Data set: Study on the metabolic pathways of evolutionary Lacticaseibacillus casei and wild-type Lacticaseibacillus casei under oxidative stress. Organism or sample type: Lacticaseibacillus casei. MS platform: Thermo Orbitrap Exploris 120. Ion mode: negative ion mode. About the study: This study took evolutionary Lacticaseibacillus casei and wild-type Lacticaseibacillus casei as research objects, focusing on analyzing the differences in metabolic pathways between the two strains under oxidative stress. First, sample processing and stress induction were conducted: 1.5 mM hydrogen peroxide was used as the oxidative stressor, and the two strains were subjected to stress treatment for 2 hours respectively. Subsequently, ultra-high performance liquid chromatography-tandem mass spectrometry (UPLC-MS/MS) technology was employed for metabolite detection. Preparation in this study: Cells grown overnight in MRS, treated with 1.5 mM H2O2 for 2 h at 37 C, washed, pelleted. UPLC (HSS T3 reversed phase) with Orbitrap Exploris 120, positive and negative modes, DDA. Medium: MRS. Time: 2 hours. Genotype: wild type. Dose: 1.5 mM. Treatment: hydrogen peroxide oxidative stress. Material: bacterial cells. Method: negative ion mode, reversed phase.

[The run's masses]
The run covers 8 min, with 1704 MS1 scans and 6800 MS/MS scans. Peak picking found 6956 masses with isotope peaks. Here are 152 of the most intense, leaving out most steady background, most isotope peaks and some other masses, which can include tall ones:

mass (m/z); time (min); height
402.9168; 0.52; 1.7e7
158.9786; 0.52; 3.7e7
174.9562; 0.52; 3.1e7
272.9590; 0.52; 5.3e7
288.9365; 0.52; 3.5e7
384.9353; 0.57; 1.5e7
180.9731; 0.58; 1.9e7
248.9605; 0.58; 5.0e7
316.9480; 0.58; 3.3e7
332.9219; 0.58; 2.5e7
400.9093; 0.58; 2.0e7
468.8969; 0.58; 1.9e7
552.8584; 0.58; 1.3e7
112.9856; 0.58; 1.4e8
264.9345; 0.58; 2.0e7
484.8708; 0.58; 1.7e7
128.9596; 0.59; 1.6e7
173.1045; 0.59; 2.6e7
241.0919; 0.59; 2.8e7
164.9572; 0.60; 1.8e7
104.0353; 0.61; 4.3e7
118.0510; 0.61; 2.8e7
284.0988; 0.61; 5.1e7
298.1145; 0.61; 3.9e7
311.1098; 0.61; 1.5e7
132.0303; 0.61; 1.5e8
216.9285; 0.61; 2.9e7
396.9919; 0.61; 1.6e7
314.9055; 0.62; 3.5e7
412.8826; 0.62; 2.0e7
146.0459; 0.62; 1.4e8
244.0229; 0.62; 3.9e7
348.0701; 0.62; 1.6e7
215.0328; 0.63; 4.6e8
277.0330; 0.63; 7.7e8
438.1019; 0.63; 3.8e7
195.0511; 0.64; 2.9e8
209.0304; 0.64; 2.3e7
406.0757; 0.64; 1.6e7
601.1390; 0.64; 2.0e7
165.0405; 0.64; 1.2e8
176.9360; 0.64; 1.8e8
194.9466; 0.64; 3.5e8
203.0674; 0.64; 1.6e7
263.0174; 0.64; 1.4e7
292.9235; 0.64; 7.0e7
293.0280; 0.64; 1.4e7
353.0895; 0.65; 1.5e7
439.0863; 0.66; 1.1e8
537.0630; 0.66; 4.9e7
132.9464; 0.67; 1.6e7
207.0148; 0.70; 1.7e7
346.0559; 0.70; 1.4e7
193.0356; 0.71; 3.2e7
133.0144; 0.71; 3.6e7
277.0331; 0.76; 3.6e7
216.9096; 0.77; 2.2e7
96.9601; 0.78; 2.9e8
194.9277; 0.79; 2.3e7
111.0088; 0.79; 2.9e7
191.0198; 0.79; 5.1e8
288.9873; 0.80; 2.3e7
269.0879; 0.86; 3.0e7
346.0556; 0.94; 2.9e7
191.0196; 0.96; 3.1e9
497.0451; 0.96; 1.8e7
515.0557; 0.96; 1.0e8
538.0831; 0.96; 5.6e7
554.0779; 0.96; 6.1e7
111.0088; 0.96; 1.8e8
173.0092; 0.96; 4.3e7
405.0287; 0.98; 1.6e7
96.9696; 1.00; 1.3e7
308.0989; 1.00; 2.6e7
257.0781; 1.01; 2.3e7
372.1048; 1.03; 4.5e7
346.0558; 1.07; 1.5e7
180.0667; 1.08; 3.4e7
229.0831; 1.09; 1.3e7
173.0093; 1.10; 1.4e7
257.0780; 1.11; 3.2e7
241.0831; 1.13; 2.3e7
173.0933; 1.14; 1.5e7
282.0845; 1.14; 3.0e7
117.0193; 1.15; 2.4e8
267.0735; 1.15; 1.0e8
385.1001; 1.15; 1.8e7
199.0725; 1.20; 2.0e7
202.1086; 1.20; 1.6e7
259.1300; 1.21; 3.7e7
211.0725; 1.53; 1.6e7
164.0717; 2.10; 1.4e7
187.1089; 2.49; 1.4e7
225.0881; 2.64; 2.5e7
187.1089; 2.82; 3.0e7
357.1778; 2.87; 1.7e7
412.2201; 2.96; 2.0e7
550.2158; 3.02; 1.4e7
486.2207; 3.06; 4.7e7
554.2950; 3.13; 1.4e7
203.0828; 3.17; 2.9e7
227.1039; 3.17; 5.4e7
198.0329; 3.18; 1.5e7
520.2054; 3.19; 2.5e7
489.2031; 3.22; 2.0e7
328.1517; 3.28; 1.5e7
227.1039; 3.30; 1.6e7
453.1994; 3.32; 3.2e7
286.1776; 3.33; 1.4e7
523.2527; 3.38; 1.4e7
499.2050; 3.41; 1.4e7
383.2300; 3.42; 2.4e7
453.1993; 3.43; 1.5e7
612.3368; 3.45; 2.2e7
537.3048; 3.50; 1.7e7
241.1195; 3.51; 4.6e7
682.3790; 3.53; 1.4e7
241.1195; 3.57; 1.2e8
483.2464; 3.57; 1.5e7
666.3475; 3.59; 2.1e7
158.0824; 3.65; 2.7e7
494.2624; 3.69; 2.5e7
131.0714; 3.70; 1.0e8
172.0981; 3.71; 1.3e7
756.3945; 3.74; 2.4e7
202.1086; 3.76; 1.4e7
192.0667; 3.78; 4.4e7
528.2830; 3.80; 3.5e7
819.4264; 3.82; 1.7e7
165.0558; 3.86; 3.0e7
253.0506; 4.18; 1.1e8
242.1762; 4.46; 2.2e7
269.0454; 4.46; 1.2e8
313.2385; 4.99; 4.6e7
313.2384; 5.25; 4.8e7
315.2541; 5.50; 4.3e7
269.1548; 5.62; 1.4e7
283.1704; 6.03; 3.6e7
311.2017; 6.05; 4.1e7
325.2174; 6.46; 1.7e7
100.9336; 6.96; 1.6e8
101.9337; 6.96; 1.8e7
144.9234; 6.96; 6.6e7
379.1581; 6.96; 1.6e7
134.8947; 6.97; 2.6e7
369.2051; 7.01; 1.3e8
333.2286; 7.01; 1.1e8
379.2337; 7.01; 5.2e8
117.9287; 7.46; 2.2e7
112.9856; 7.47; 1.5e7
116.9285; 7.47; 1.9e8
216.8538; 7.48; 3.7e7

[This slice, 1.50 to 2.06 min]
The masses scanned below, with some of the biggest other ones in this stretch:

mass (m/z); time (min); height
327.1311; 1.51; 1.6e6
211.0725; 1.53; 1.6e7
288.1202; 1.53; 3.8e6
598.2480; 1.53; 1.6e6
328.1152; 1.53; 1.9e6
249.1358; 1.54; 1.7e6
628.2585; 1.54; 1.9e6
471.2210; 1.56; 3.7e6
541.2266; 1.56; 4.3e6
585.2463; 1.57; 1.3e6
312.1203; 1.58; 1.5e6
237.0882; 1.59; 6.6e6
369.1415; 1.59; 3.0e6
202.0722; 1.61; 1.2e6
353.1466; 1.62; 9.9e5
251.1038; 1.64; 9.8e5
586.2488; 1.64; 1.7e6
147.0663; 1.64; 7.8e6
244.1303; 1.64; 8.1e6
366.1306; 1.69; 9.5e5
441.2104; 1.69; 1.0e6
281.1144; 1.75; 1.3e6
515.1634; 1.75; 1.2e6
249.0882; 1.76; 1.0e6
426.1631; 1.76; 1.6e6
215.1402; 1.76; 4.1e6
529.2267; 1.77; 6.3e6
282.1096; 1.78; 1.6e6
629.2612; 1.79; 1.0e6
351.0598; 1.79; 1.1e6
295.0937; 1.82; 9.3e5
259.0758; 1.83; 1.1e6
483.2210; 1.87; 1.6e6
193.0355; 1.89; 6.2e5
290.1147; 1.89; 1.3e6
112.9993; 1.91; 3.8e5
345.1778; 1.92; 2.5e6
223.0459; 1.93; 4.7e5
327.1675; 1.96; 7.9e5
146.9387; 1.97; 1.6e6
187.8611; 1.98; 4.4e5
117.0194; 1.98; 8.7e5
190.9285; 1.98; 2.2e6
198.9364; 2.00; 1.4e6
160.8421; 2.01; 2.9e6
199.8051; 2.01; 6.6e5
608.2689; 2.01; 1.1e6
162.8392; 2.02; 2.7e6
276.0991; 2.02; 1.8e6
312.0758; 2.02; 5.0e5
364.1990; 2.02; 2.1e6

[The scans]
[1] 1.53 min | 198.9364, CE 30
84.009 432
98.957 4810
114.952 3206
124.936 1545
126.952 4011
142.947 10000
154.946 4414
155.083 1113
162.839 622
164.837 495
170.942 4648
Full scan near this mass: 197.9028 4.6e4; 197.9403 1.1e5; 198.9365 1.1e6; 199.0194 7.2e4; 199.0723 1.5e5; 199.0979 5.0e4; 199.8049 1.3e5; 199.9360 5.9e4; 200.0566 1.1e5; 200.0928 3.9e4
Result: Likely inorganic or metal-containing ion.

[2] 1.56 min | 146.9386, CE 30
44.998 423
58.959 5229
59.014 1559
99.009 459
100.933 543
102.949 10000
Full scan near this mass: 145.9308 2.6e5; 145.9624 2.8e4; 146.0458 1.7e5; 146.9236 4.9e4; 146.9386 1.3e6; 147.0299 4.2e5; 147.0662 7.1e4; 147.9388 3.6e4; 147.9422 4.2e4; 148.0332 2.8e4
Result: Reads as iron adduct ion (FeC2H3O4-).

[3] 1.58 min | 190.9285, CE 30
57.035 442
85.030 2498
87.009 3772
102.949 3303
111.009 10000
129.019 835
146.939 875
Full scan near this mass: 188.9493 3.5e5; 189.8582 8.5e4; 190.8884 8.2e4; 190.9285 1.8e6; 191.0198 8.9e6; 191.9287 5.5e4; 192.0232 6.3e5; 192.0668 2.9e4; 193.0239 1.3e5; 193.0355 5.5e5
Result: Likely inorganic or metal-containing ion. The spectrum may be mixed.

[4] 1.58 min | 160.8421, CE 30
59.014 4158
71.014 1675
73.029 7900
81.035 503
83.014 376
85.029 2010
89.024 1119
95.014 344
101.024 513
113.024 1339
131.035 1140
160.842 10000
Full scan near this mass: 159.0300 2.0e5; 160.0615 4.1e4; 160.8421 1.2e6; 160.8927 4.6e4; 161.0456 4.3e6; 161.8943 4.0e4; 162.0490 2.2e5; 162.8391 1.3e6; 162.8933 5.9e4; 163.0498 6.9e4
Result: No confident formula. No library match. The spectrum may be mixed.

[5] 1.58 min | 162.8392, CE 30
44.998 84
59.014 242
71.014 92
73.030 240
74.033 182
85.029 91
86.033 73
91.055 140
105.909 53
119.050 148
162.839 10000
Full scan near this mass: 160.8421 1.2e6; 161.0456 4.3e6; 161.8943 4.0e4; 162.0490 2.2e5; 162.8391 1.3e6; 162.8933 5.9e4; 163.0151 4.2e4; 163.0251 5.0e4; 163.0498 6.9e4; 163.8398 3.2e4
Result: No confident formula. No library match.

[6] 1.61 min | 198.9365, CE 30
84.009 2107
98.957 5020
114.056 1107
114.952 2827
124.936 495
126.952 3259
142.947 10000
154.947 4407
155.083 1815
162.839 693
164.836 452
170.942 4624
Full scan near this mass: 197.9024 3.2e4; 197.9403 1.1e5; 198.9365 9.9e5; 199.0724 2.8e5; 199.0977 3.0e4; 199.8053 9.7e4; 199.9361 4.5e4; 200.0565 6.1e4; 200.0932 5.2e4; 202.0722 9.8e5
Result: Likely inorganic or metal-containing ion.

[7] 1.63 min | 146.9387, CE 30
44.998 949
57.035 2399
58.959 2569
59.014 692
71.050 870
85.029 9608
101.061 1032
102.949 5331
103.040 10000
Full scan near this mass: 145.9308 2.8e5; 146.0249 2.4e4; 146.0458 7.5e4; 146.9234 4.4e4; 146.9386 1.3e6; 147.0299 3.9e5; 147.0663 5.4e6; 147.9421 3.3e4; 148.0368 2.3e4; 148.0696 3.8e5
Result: Reads as iron adduct ion (FeC2H3O4-). This scan alone may not settle the call. The spectrum may be mixed.

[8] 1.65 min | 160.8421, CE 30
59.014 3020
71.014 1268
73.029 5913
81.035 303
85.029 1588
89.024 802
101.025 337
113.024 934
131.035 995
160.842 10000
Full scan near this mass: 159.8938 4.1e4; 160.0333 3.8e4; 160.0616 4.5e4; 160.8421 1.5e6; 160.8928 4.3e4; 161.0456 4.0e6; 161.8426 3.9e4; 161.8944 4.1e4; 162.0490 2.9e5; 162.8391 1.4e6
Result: No confident formula. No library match. The spectrum may be mixed.

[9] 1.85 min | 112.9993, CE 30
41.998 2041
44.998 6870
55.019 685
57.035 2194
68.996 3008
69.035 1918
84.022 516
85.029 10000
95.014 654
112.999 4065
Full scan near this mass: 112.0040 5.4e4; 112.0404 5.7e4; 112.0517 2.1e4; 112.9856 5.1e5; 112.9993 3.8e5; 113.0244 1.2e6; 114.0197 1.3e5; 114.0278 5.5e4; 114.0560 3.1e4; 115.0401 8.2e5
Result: Ion C3HN2O3-, likely [M-H]- of C3H2N2O3; structure open. The spectrum may be mixed.

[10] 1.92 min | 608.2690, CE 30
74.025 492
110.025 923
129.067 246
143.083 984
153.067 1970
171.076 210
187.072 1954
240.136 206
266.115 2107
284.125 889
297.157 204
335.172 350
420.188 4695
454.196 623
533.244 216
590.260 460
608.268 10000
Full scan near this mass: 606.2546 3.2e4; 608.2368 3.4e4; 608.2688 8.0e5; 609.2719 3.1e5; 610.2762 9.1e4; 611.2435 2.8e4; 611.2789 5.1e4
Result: Ion formula C26H38N7O10-; adduct and structure open.

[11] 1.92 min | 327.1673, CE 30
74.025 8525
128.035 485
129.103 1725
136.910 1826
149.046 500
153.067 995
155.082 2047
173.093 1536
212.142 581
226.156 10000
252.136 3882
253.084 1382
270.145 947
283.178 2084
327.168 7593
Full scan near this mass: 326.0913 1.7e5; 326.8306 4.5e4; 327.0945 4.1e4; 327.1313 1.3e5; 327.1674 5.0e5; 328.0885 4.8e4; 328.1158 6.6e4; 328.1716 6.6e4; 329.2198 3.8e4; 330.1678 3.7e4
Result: Ion C14H23N4O5-, likely [M-H]- of C14H24N4O5; structure open. Likely class: Polypeptides.
Possible structures for C14H24N4O5 [M-H]- (probability):
  CC(C)C(NC(=O)C1CCCN1C(=O)CN)C(=O)NCC(=O)O (in silico) (0.19)
  not listed (0.81)

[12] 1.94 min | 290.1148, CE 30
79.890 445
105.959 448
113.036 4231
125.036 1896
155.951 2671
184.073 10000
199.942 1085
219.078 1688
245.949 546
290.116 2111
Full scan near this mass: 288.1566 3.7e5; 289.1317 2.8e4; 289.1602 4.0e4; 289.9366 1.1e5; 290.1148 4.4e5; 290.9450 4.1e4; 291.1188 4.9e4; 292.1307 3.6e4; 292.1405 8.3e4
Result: Ion C14H16N3O4-, likely [M-H]- of C14H17N3O4; structure open. Likely class: Carboxylic acids and derivatives.
Possible structures for C14H17N3O4 [M-H]- (probability):
  NC(=O)CCC1NC(=O)C(Cc2ccc(O)cc2)NC1=O (in silico) (0.20)
  not listed (0.80)

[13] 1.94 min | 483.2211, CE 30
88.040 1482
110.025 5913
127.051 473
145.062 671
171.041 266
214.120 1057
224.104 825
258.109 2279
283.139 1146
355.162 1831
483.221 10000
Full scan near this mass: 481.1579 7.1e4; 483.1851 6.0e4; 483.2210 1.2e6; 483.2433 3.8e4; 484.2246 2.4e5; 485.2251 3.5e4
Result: Ion C20H31N6O8-, likely [M-H]- of C20H32N6O8; structure open. Likely class: Polypeptides.

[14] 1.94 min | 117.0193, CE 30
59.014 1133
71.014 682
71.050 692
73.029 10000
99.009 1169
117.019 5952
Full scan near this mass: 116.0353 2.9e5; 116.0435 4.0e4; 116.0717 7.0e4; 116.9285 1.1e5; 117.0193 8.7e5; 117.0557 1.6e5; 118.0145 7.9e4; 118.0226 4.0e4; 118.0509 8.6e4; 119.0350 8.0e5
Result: Ion formula C4H5O4-; adduct and structure open.

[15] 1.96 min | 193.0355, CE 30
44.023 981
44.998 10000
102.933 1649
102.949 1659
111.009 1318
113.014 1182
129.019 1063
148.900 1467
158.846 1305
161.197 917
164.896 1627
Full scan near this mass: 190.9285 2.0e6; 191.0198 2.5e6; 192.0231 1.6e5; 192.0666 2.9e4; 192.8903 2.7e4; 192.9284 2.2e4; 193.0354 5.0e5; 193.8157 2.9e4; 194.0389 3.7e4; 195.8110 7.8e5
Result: Ion formula C6H9O7-; adduct and structure open.

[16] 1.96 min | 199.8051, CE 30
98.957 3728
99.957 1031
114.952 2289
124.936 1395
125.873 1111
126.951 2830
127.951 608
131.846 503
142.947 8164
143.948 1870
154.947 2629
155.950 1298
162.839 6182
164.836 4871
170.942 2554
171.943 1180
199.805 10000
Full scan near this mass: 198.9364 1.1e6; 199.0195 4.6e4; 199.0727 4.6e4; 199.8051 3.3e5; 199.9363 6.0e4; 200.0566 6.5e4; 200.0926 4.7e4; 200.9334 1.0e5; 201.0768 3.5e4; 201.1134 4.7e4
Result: Likely inorganic or metal-containing ion. The spectrum may be mixed.

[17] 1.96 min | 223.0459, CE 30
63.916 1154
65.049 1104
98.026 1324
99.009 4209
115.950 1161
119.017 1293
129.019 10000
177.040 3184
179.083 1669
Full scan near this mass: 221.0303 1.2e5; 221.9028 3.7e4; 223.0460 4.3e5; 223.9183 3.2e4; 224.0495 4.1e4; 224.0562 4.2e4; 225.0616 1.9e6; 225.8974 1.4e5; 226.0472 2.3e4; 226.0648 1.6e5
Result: Ion formula C7H11O8-; adduct and structure open.

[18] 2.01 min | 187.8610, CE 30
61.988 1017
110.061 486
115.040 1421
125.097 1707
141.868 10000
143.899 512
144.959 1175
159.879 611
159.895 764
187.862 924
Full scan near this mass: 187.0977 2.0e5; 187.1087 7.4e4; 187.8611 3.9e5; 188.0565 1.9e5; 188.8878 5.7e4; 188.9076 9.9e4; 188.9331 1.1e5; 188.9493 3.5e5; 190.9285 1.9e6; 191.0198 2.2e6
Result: Likely inorganic or metal-containing ion. The spectrum may be mixed.

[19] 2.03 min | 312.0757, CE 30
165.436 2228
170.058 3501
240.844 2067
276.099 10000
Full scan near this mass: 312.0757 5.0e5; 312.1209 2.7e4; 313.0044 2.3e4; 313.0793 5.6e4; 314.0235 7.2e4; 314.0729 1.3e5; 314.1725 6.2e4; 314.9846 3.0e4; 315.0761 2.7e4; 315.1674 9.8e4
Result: Mass differences fit HCl to 276.099. Tentative composition C13H15ClN3O4-.

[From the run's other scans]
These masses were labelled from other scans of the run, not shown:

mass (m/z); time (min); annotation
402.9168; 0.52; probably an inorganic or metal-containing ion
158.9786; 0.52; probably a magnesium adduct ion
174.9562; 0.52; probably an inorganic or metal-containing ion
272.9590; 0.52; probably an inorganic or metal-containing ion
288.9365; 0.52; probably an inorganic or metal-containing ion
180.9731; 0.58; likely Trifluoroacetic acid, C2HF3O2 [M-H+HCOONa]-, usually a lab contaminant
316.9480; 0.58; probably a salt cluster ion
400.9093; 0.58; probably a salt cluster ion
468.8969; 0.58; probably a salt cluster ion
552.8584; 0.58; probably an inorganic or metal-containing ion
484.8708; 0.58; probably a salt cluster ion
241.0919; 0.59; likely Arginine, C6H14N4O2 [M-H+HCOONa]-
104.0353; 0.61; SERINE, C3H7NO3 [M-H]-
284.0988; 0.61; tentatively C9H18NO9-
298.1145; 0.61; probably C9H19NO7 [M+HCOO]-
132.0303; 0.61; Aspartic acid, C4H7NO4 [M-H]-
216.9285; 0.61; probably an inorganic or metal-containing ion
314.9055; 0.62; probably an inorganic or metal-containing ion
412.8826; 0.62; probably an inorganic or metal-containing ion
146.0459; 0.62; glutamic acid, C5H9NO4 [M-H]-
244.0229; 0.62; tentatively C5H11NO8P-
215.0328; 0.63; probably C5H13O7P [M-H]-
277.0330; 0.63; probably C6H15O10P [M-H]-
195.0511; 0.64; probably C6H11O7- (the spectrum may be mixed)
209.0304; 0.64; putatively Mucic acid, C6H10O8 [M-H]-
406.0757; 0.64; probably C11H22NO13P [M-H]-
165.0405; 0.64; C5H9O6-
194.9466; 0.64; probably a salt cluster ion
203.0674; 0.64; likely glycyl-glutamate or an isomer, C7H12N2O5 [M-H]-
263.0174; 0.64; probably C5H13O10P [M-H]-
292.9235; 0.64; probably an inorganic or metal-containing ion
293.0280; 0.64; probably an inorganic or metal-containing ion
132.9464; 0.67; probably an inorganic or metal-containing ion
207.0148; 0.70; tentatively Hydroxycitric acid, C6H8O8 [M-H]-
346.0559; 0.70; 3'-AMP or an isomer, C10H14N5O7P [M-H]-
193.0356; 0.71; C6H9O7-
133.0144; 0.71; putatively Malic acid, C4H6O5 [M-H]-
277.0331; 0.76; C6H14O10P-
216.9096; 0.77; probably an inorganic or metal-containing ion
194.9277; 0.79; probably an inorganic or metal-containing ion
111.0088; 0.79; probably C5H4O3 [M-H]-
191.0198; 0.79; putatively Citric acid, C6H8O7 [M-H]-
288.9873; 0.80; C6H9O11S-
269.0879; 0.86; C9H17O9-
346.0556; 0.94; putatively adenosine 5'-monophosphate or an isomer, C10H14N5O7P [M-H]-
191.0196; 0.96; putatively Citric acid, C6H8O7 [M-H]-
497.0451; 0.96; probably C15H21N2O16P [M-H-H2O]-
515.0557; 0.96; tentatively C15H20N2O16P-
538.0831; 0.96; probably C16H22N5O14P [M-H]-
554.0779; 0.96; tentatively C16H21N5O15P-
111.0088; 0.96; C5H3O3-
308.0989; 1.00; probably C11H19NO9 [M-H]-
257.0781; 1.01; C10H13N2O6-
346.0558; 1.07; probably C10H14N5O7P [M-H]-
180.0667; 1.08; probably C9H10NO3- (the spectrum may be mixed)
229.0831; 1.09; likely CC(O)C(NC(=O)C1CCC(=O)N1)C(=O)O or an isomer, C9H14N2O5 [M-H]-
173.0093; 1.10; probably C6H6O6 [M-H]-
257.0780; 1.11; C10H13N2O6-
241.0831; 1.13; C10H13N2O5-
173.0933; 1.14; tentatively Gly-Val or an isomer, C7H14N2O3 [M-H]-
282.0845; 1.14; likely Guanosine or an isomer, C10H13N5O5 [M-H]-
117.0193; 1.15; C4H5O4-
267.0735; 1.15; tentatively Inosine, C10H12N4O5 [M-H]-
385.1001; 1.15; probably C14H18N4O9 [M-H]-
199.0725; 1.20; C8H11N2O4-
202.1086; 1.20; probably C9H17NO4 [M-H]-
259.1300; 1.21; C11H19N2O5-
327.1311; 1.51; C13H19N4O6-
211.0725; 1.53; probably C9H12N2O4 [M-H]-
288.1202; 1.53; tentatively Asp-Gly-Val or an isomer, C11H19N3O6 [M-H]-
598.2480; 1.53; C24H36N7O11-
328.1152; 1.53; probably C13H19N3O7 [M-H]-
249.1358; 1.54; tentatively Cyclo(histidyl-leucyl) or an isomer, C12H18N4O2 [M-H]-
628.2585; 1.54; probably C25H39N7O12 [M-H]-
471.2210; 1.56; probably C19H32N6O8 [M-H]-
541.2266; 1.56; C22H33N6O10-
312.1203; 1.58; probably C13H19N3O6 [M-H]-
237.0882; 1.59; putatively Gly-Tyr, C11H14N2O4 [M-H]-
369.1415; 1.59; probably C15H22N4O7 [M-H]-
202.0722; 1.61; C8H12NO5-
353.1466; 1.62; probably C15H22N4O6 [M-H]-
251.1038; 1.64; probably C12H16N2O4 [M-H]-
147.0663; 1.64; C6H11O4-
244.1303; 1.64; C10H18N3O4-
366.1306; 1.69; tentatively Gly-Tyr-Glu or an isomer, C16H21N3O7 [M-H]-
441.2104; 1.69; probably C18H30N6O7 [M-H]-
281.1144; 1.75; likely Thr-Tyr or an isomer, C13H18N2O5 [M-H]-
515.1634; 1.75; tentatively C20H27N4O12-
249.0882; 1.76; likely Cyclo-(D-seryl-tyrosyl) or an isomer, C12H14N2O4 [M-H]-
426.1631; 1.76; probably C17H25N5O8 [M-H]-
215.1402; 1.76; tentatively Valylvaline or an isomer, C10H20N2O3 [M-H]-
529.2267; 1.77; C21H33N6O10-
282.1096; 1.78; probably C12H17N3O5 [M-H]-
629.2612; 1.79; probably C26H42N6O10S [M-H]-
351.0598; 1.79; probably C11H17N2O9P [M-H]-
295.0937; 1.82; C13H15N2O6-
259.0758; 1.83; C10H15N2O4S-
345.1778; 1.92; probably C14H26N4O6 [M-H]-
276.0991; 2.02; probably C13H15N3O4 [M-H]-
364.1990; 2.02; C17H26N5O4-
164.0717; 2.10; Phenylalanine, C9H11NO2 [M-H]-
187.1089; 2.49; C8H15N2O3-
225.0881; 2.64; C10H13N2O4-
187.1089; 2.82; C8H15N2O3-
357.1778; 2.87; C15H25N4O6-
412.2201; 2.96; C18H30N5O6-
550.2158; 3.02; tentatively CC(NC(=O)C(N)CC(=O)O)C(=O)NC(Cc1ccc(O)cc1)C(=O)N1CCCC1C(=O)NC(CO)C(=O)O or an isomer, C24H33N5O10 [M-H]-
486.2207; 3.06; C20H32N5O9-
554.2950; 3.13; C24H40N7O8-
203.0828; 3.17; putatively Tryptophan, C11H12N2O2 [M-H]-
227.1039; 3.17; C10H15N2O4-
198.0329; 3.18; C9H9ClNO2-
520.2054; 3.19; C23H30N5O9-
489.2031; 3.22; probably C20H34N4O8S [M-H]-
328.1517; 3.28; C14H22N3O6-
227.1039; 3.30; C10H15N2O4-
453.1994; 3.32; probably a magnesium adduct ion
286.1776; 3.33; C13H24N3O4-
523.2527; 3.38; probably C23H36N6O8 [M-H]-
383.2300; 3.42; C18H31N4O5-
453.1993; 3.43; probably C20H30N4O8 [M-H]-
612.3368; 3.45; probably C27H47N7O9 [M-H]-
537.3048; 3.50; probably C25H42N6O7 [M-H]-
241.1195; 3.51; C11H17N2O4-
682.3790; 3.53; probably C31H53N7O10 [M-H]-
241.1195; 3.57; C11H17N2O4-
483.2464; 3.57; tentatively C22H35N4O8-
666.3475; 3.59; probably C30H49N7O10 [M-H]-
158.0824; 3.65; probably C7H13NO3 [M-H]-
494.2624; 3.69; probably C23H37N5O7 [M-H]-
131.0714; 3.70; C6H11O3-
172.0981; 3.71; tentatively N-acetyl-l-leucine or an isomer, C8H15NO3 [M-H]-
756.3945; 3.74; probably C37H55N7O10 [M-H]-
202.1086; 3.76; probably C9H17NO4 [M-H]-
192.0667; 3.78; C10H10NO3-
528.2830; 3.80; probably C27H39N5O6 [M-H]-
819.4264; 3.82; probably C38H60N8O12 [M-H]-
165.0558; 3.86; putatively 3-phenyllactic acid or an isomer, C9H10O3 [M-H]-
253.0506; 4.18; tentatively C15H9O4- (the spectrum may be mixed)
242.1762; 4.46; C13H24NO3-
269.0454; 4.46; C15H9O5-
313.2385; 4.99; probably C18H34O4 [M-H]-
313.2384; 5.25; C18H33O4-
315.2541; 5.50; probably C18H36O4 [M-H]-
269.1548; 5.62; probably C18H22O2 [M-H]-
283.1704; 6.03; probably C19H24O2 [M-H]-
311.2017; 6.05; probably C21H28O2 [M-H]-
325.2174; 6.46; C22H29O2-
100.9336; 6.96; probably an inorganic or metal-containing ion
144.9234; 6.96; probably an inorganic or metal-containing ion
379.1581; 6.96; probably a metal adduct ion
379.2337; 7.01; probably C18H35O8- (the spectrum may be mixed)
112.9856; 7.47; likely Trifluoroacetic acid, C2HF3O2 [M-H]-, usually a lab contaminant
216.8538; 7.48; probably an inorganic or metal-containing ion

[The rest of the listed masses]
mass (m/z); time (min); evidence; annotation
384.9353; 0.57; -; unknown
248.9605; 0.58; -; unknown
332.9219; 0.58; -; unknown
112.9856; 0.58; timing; probably [M-H]- of the molecule that gives 180.9731 (likely Trifluoroacetic acid), usually a lab contaminant
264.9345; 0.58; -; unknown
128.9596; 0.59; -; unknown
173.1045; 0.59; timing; probably [M-H]- of the molecule that gives 241.0919 (likely Arginine)
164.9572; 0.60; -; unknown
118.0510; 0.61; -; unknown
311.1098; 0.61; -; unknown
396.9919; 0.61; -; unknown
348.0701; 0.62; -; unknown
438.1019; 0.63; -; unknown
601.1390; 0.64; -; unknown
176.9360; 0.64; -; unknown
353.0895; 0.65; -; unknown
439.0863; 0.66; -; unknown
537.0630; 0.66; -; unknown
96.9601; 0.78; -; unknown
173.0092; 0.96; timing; probably [M-H-H2O]- of the molecule that gives 191.0196 (putatively Citric acid)
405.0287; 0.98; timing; probably [2M+Na-2H]- of the molecule that gives 191.0196 (putatively Citric acid)
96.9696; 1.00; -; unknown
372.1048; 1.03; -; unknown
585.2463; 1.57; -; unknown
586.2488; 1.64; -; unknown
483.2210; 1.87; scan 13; probably C20H32N6O8 [M-H]-
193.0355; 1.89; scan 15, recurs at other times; C6H9O7- (perhaps background, or a peak's tail)
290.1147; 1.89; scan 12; probably C14H17N3O4 [M-H]-
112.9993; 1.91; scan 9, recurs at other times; probably C3H2N2O3 [M-H]- (the spectrum may be mixed) (perhaps background, or a peak's tail)
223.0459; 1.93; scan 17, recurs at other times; C7H11O8- (perhaps background, or a peak's tail)
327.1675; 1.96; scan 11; probably C14H24N4O5 [M-H]-
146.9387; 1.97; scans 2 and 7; probably an iron adduct ion
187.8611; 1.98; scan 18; probably an inorganic or metal-containing ion
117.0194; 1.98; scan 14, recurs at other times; C4H5O4- (perhaps background, or a peak's tail)
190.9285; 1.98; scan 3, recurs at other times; probably an inorganic or metal-containing ion (perhaps background, or a peak's tail)
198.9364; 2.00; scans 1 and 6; probably an inorganic or metal-containing ion
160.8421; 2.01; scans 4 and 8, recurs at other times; unknown (perhaps background, or a peak's tail)
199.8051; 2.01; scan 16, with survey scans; probably an isotope peak of 197.8080
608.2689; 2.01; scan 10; C26H38N7O10-
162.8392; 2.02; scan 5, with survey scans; probably an isotope peak of 160.8421
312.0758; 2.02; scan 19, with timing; probably [M+Cl]- of the molecule that gives 276.0991 (C13H15N3O4)
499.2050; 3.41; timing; probably [M+HCOO]- of the molecule that gives 453.1993 (C20H30N4O8)
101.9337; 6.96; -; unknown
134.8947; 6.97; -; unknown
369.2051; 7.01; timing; probably [M+Cl]- of the molecule that gives 379.2337 (C17H34O6)
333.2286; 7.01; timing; probably [M-H]- of the molecule that gives 379.2337 (C17H34O6)
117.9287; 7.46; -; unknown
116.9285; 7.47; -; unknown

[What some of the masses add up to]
- At 0.58 min, 2 masses probably come from one molecule, likely Trifluoroacetic acid (C2HF3O2), usually a lab contaminant: 180.9731 [M-H+HCOONa]- and 112.9856 [M-H]-.
- At 0.59 min, 2 masses probably come from one molecule, likely Arginine (C6H14N4O2): 241.0919 [M-H+HCOONa]- and 173.1045 [M-H]-.
- At 0.96 min, 3 masses probably come from one molecule, putatively Citric acid (C6H8O7): 191.0196 [M-H]-, 173.0092 [M-H-H2O]- and 405.0287 [2M+Na-2H]-.
- At 2.02 min, 2 masses probably come from one molecule, C13H15N3O4: 276.0991 [M-H]- and 312.0758 [M+Cl]-.
- At 3.43 min, 2 masses probably come from one molecule, C20H30N4O8: 453.1993 [M-H]- and 499.2050 [M+HCOO]-.
- At 7.01 min, 3 masses probably come from one molecule, C17H34O6: 379.2337 [M+HCOO]-, 333.2286 [M-H]- and 369.2051 [M+Cl]-.